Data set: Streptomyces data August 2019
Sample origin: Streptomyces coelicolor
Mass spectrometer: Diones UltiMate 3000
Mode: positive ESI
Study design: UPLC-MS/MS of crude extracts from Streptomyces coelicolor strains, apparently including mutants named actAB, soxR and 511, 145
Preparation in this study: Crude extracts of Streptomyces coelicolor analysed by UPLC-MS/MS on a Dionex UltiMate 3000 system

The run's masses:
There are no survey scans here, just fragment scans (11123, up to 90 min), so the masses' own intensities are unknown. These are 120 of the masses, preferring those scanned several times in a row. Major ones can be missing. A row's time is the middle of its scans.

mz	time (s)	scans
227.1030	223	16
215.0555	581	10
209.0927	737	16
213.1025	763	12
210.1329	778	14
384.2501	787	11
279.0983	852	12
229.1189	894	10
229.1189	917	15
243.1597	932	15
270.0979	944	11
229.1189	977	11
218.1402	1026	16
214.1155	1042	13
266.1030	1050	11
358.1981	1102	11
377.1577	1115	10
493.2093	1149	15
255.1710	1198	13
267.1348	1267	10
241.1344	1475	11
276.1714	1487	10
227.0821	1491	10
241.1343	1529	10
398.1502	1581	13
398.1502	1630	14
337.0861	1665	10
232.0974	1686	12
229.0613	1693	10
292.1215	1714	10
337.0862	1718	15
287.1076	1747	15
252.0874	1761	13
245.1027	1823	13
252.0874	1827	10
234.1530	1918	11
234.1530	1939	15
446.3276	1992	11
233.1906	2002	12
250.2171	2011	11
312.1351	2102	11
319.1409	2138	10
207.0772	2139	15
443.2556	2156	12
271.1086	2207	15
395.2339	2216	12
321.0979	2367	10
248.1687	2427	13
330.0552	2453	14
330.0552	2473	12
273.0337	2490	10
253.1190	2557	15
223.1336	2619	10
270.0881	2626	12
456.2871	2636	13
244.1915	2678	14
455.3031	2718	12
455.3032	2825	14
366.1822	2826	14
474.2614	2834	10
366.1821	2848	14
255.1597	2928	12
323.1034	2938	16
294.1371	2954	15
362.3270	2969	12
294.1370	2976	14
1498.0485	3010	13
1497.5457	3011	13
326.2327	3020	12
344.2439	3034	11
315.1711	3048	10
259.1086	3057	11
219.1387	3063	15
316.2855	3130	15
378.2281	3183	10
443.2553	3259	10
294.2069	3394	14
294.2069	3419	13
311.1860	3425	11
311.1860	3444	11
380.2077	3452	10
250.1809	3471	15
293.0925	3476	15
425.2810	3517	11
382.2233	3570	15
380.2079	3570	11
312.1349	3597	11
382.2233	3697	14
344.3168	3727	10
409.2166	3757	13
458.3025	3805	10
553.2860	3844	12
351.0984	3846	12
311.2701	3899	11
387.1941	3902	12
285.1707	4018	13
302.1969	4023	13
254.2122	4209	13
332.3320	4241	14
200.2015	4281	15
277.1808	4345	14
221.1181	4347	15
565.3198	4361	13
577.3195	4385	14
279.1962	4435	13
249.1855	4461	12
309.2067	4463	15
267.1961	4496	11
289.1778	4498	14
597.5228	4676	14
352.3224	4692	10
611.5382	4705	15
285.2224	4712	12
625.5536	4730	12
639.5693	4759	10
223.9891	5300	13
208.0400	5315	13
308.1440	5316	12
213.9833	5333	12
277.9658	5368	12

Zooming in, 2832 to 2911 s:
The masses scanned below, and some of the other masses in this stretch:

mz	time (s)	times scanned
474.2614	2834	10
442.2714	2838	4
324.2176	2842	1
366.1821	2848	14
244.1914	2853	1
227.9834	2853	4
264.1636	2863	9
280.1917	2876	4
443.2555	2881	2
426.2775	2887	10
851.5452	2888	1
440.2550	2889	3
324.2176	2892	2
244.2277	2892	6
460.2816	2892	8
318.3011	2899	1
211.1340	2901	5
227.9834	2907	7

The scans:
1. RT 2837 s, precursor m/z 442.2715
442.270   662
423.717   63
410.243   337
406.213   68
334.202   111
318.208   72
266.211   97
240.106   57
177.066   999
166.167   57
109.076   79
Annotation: C25H36N3O4+; most likely C25H35N3O4 as [M+H]+. No structure assigned.
Peak formulas, by exact mass:
  109.076 C6H9N2+
  177.066 C9H9N2O2+
  334.202 C19H28NO4+
  410.243 C24H32N3O3+
  442.270 C25H36N3O4+ precursor

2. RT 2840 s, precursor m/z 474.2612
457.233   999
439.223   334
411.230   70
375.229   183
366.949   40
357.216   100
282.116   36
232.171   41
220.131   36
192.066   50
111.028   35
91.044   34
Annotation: Best ion formula, uncertain: C25H36N3O6+.
Peak formulas, by exact mass:
  192.066 C10H10NO3+
  232.171 C15H22NO+
  375.229 C21H31N2O4+
  439.223 C25H31N2O5+
  457.233 C25H33N2O6+

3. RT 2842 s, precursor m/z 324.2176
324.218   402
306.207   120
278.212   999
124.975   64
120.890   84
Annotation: C18H30NO4+; most likely C18H29NO4 as [M+H]+. No structure assigned.
Ranked candidates for C18H29NO4 [M+H]+:
  0.47 JA-L-Ile, CCC=CCC1C(=O)CCC1CC(=O)NC(C(=O)O)C(C)CC
  0.07 CCC=CCC1C(=O)CCC1CC(=O)NC(CC(C)C)C(=O)O
  0.46 something else
Peak formulas, by exact mass:
  278.212 C17H28NO2+
  306.207 C18H28NO3+
  324.218 C18H30NO4+ precursor

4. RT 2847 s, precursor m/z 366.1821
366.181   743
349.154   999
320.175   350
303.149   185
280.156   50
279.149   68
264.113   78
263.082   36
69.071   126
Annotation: C21H24N3O3+; most likely C21H23N3O3 as [M+H]+. No structure assigned.
Peak formulas, by exact mass:
  69.071 C5H9+
  264.113 C16H14N3O+
  279.149 C18H19N2O+
  303.149 C20H19N2O+
  320.175 C20H22N3O+
  349.154 C21H21N2O3+
  366.181 C21H24N3O3+ precursor

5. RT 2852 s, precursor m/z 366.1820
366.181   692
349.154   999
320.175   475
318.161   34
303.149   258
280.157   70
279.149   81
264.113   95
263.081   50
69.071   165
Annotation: C21H24N3O3+; most likely C21H23N3O3 as [M+H]+. No structure assigned.
Peak formulas, by exact mass:
  69.071 C5H9+
  263.081 C16H11N2O2+
  264.113 C16H14N3O+
  279.149 C18H19N2O+
  303.149 C20H19N2O+
  320.175 C20H22N3O+
  349.154 C21H21N2O3+
  366.181 C21H24N3O3+ precursor

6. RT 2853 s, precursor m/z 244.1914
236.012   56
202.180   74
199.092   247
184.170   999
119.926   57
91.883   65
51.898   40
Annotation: C13H26NO3+; most likely C13H25NO3 as [M+H]+. No structure assigned.
Ranked candidates for C13H25NO3 [M+H]+:
  0.46 11-acetamidoundecanoic acid, CC(=O)NCCCCCCCCCCC(=O)O
  0.04 10-acetamido-3-methyldecanoic acid, CC(=O)NCCCCCCCC(C)CC(=O)O
  0.50 something else
Peak formulas, by exact mass:
  184.170 C11H22NO+
  202.180 C11H24NO2+

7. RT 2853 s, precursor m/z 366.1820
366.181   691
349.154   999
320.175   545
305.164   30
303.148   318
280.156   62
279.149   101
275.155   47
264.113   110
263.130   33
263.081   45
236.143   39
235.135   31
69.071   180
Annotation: C21H24N3O3+; most likely C21H23N3O3 as [M+H]+. No structure assigned.
Peak formulas, by exact mass:
  69.071 C5H9+
  263.081 C16H11N2O2+
  264.113 C16H14N3O+
  275.155 C19H19N2+
  279.149 C18H19N2O+
  320.175 C20H22N3O+
  349.154 C21H21N2O3+
  366.181 C21H24N3O3+ precursor

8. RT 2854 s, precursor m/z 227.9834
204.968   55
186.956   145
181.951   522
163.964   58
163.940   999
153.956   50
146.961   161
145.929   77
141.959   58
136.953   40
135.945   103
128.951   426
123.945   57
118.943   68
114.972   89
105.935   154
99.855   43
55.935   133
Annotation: Reads as inorganic or metal-containing ion.

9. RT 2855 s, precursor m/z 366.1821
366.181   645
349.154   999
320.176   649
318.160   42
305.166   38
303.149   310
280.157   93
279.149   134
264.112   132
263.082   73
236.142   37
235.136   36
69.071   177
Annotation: C21H24N3O3+; most likely C21H23N3O3 as [M+H]+. No structure assigned.
Peak formulas, by exact mass:
  69.071 C5H9+
  263.082 C16H11N2O2+
  279.149 C18H19N2O+
  303.149 C20H19N2O+
  318.160 C20H20N3O+
  320.176 C20H22N3O+
  349.154 C21H21N2O3+
  366.181 C21H24N3O3+ precursor

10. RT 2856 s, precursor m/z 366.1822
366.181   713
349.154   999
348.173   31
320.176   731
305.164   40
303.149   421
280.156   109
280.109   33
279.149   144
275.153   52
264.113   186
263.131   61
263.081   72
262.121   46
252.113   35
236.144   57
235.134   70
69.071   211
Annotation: C21H24N3O3+; most likely C21H23N3O3 as [M+H]+. No structure assigned.
Peak formulas, by exact mass:
  69.071 C5H9+
  236.144 C17H18N+
  264.113 C16H14N3O+
  279.149 C18H19N2O+
  280.156 C18H20N2O+•
  303.149 C20H19N2O+
  320.176 C20H22N3O+
  349.154 C21H21N2O3+
  366.181 C21H24N3O3+ precursor

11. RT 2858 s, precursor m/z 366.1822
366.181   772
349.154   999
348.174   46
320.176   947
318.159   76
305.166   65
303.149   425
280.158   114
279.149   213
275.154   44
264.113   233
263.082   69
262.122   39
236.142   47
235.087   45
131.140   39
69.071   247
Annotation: C21H24N3O3+; most likely C21H23N3O3 as [M+H]+. No structure assigned.
Peak formulas, by exact mass:
  69.071 C5H9+
  235.087 C15H11N2O+
  263.082 C16H11N2O2+
  264.113 C16H14N3O+
  275.154 C19H19N2+
  279.149 C18H19N2O+
  280.158 C18H20N2O+•
  303.149 C20H19N2O+
  305.166 C20H21N2O+
  320.176 C20H22N3O+
  349.154 C21H21N2O3+
  366.181 C21H24N3O3+ precursor

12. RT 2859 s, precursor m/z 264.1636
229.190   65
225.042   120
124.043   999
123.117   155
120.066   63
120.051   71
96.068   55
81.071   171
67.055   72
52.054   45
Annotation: C12H26NO3S+; most likely C12H25NO3S as [M+H]+. No structure assigned.
Peak formulas, by exact mass:
  67.055 C5H7+
  81.071 C6H9+
  120.066 C4H10NO3+
  123.117 C9H15+
  124.043 C3H10NO2S+

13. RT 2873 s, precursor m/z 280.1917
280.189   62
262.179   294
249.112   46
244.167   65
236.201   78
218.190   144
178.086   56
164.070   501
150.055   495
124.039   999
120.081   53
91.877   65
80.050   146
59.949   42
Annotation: C16H26NO3+; most likely C16H25NO3 as [M+H]+. No structure assigned.
Peak formulas, by exact mass:
  80.050 C5H6N+
  120.081 C8H10N+
  124.039 C6H6NO2+
  150.055 C8H8NO2+
  164.070 C9H10NO2+
  178.086 C10H12NO2+
  218.190 C15H24N+
  236.201 C15H26NO+
  280.189 C16H26NO3+ precursor

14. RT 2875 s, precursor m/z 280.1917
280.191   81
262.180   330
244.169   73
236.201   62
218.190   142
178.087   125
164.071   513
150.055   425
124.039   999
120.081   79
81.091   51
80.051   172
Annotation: C16H26NO3+; most likely C16H25NO3 as [M+H]+. No structure assigned.
Peak formulas, by exact mass:
  120.081 C8H10N+
  124.039 C6H6NO2+
  150.055 C8H8NO2+
  164.071 C9H10NO2+
  218.190 C15H24N+
  236.201 C15H26NO+
  244.169 C16H22NO+
  262.180 C16H24NO2+
  280.191 C16H26NO3+ precursor

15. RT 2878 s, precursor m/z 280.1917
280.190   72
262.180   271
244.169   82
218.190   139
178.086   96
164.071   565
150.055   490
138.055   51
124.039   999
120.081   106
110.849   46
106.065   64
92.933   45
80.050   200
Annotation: C16H26NO3+; most likely C16H25NO3 as [M+H]+. No structure assigned.
Peak formulas, by exact mass:
  80.050 C5H6N+
  106.065 C7H8N+
  120.081 C8H10N+
  124.039 C6H6NO2+
  138.055 C7H8NO2+
  150.055 C8H8NO2+
  164.071 C9H10NO2+
  178.086 C10H12NO2+
  218.190 C15H24N+
  244.169 C16H22NO+
  262.180 C16H24NO2+
  280.190 C16H26NO3+ precursor

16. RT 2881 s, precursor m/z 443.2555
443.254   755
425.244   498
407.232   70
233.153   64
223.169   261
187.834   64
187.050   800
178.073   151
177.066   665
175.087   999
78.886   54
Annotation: The ion is best explained as C25H35N2O5+.
Peak formulas, by exact mass:
  175.087 C10H11N2O+
  177.066 C9H9N2O2+
  178.073 C9H10N2O2+•
  187.050 C10H7N2O2+
  223.169 C14H23O2+
  233.153 C15H21O2+
  407.232 C25H31N2O3+
  425.244 C25H33N2O4+
  443.254 C25H35N2O5+ precursor

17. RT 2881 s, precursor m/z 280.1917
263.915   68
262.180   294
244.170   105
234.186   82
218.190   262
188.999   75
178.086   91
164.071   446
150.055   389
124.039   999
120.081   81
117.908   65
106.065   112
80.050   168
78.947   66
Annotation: C16H26NO3+; most likely C16H25NO3 as [M+H]+. No structure assigned.
Peak formulas, by exact mass:
  80.050 C5H6N+
  106.065 C7H8N+
  120.081 C8H10N+
  124.039 C6H6NO2+
  150.055 C8H8NO2+
  164.071 C9H10NO2+
  178.086 C10H12NO2+
  218.190 C15H24N+
  234.186 C15H24NO+
  244.170 C16H22NO+
  262.180 C16H24NO2+

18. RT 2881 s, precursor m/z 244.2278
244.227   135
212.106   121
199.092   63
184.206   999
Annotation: C14H30NO2+; most likely C14H29NO2 as [M+H]+. No structure assigned.
Ranked candidates for C14H29NO2 [M+H]+:
  0.08 3-aminotetradecanoic acid, CCCCCCCCCCCC(N)CC(=O)O
  0.03 Clavaminol f, CCCCCCCCCC(OC(C)=O)C(C)N
  0.89 something else
Peak formulas, by exact mass:
  184.206 C12H26N+
  244.227 C14H30NO2+ precursor

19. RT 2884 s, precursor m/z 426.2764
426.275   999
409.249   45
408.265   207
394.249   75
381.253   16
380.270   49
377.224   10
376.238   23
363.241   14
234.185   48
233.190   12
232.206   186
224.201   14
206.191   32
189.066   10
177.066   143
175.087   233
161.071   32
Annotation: Precursor ion composition C25H36N3O3+; no structure assigned.
Peak formulas, by exact mass:
  161.071 C9H9N2O+
  175.087 C10H11N2O+
  177.066 C9H9N2O2+
  189.066 C10H9N2O2+
  206.191 C14H24N+
  224.201 C14H26NO+
  232.206 C16H26N+
  233.190 C16H25O+
  234.185 C15H24NO+
  376.238 C24H30N3O+
  380.270 C24H34N3O+
  394.249 C24H32N3O2+
  408.265 C25H34N3O2+
  409.249 C25H33N2O3+
  426.275 C25H36N3O3+ precursor

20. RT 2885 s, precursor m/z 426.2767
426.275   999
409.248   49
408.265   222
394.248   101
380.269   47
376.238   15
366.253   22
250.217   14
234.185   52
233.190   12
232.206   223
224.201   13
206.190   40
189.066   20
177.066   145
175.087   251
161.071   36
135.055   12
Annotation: Precursor ion composition C25H36N3O3+; no structure assigned.
Peak formulas, by exact mass:
  135.055 C7H7N2O+
  161.071 C9H9N2O+
  175.087 C10H11N2O+
  177.066 C9H9N2O2+
  189.066 C10H9N2O2+
  206.190 C14H24N+
  224.201 C14H26NO+
  232.206 C16H26N+
  233.190 C16H25O+
  234.185 C15H24NO+
  250.217 C16H28NO+
  376.238 C24H30N3O+
  380.269 C24H34N3O+
  394.248 C24H32N3O2+
  408.265 C25H34N3O2+
  409.248 C25H33N2O3+
  426.275 C25H36N3O3+ precursor

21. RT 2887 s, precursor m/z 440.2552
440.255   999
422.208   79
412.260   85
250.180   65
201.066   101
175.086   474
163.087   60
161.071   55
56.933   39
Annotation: Formula candidates: C25H34N3O4+, score 0.65. The first would be C25H33N3O4 as [M+H]+. Assuming C25H34N3O4+: assigned product ions: 412.260 C24H34N3O3+, 250.180 C15H24NO2+, 201.066 C11H9N2O2+, 175.086 C10H11N2O+, 163.087 C9H11N2O+, 161.071 C9H9N2O+. Precursor loses CO to 412.260.

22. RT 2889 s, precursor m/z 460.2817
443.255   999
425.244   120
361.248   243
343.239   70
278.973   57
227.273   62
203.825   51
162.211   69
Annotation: Best ion formula, uncertain: C25H38N3O5+. Another ion of the same compound would help confirm this.
Peak formulas, by exact mass:
  343.239 C21H31N2O2+
  361.248 C21H33N2O3+
  425.244 C25H33N2O4+
  443.255 C25H35N2O5+

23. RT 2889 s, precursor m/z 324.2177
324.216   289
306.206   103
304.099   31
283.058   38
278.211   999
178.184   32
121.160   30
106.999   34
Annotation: Composition C18H30NO4+; not identified further.
Ranked candidates for C18H29NO4 [M+H]+:
  0.49 JA-L-Ile, CCC=CCC1C(=O)CCC1CC(=O)NC(C(=O)O)C(C)CC
  0.09 CCC=CCC1C(=O)CCC1CC(=O)NC(CC(C)C)C(=O)O
  0.42 something else
Peak formulas, by exact mass:
  278.211 C17H28NO2+
  306.206 C18H28NO3+
  324.216 C18H30NO4+ precursor

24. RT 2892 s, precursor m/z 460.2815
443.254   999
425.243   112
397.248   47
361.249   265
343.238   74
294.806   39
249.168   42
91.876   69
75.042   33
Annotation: Formula candidates: C25H38N3O5+, score 0.75; C21H44NNaO6P+, score 0.24. Assuming C25H38N3O5+: fragments: 443.254 C25H35N2O5+, 425.243 C25H33N2O4+, 397.248 C24H33N2O3+, 361.249 C21H33N2O3+, 343.238 C21H31N2O2+. Precursor loses NH3 to 443.254, H2O + NH3 to 425.243.

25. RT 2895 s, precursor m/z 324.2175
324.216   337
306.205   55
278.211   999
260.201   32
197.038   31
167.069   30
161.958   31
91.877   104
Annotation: Composition C18H30NO4+; not identified further. This scan alone may not settle the call.
Ranked candidates for C18H29NO4 [M+H]+:
  0.44 JA-L-Ile, CCC=CCC1C(=O)CCC1CC(=O)NC(C(=O)O)C(C)CC
  0.08 CCC=CCC1C(=O)CCC1CC(=O)NC(CC(C)C)C(=O)O
  0.48 something else
Peak formulas, by exact mass:
  278.211 C17H28NO2+
  324.216 C18H30NO4+ precursor

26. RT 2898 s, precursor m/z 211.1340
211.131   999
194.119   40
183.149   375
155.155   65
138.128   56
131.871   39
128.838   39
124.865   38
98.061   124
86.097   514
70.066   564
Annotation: No annotation.

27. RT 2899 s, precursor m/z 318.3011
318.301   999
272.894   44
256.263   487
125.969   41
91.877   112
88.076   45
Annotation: C18H40NO3+; most likely C18H39NO3 as [M+H]+. No structure assigned.
Ranked candidates for C18H39NO3 [M+H]+:
  0.14 N,N-bis(3-hydroxypropyl)dodecan-1-amine oxide, CCCCCCCCCCCC[N+]([O-])(CCCO)CCCO
  0.86 something else
Peak formulas, by exact mass:
  88.076 C4H10NO+
  256.263 C16H34NO+
  318.301 C18H40NO3+ precursor

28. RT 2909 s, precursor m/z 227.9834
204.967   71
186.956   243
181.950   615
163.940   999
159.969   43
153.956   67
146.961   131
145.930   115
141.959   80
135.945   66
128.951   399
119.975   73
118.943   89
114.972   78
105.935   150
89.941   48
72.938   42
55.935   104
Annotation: Reads as inorganic or metal-containing ion.

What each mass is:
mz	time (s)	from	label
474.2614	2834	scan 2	tentatively C25H36N3O6+
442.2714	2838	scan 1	probably C25H35N3O4 [M+H]+
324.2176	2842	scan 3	probably C18H29NO4 [M+H]+
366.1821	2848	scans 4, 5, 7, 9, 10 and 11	probably C21H23N3O3 [M+H]+
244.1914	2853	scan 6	probably C13H25NO3 [M+H]+
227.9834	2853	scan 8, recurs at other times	probably an inorganic or metal-containing ion (perhaps background, or a peak's tail)
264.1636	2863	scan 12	probably C12H25NO3S [M+H]+
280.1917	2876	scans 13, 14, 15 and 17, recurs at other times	probably C16H25NO3 [M+H]+ (perhaps background, or a peak's tail)
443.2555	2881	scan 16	C25H35N2O5+
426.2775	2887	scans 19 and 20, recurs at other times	C25H36N3O3+ (perhaps background, or a peak's tail)
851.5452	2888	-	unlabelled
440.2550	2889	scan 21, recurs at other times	unlabelled (perhaps background, or a peak's tail)
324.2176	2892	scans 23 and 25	C18H30NO4+
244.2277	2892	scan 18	probably C14H29NO2 [M+H]+
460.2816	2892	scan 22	tentatively C25H38N3O5+
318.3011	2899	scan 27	probably C18H39NO3 [M+H]+
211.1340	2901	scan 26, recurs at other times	unlabelled (perhaps background, or a peak's tail)
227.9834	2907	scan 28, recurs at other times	probably an inorganic or metal-containing ion (perhaps background, or a peak's tail)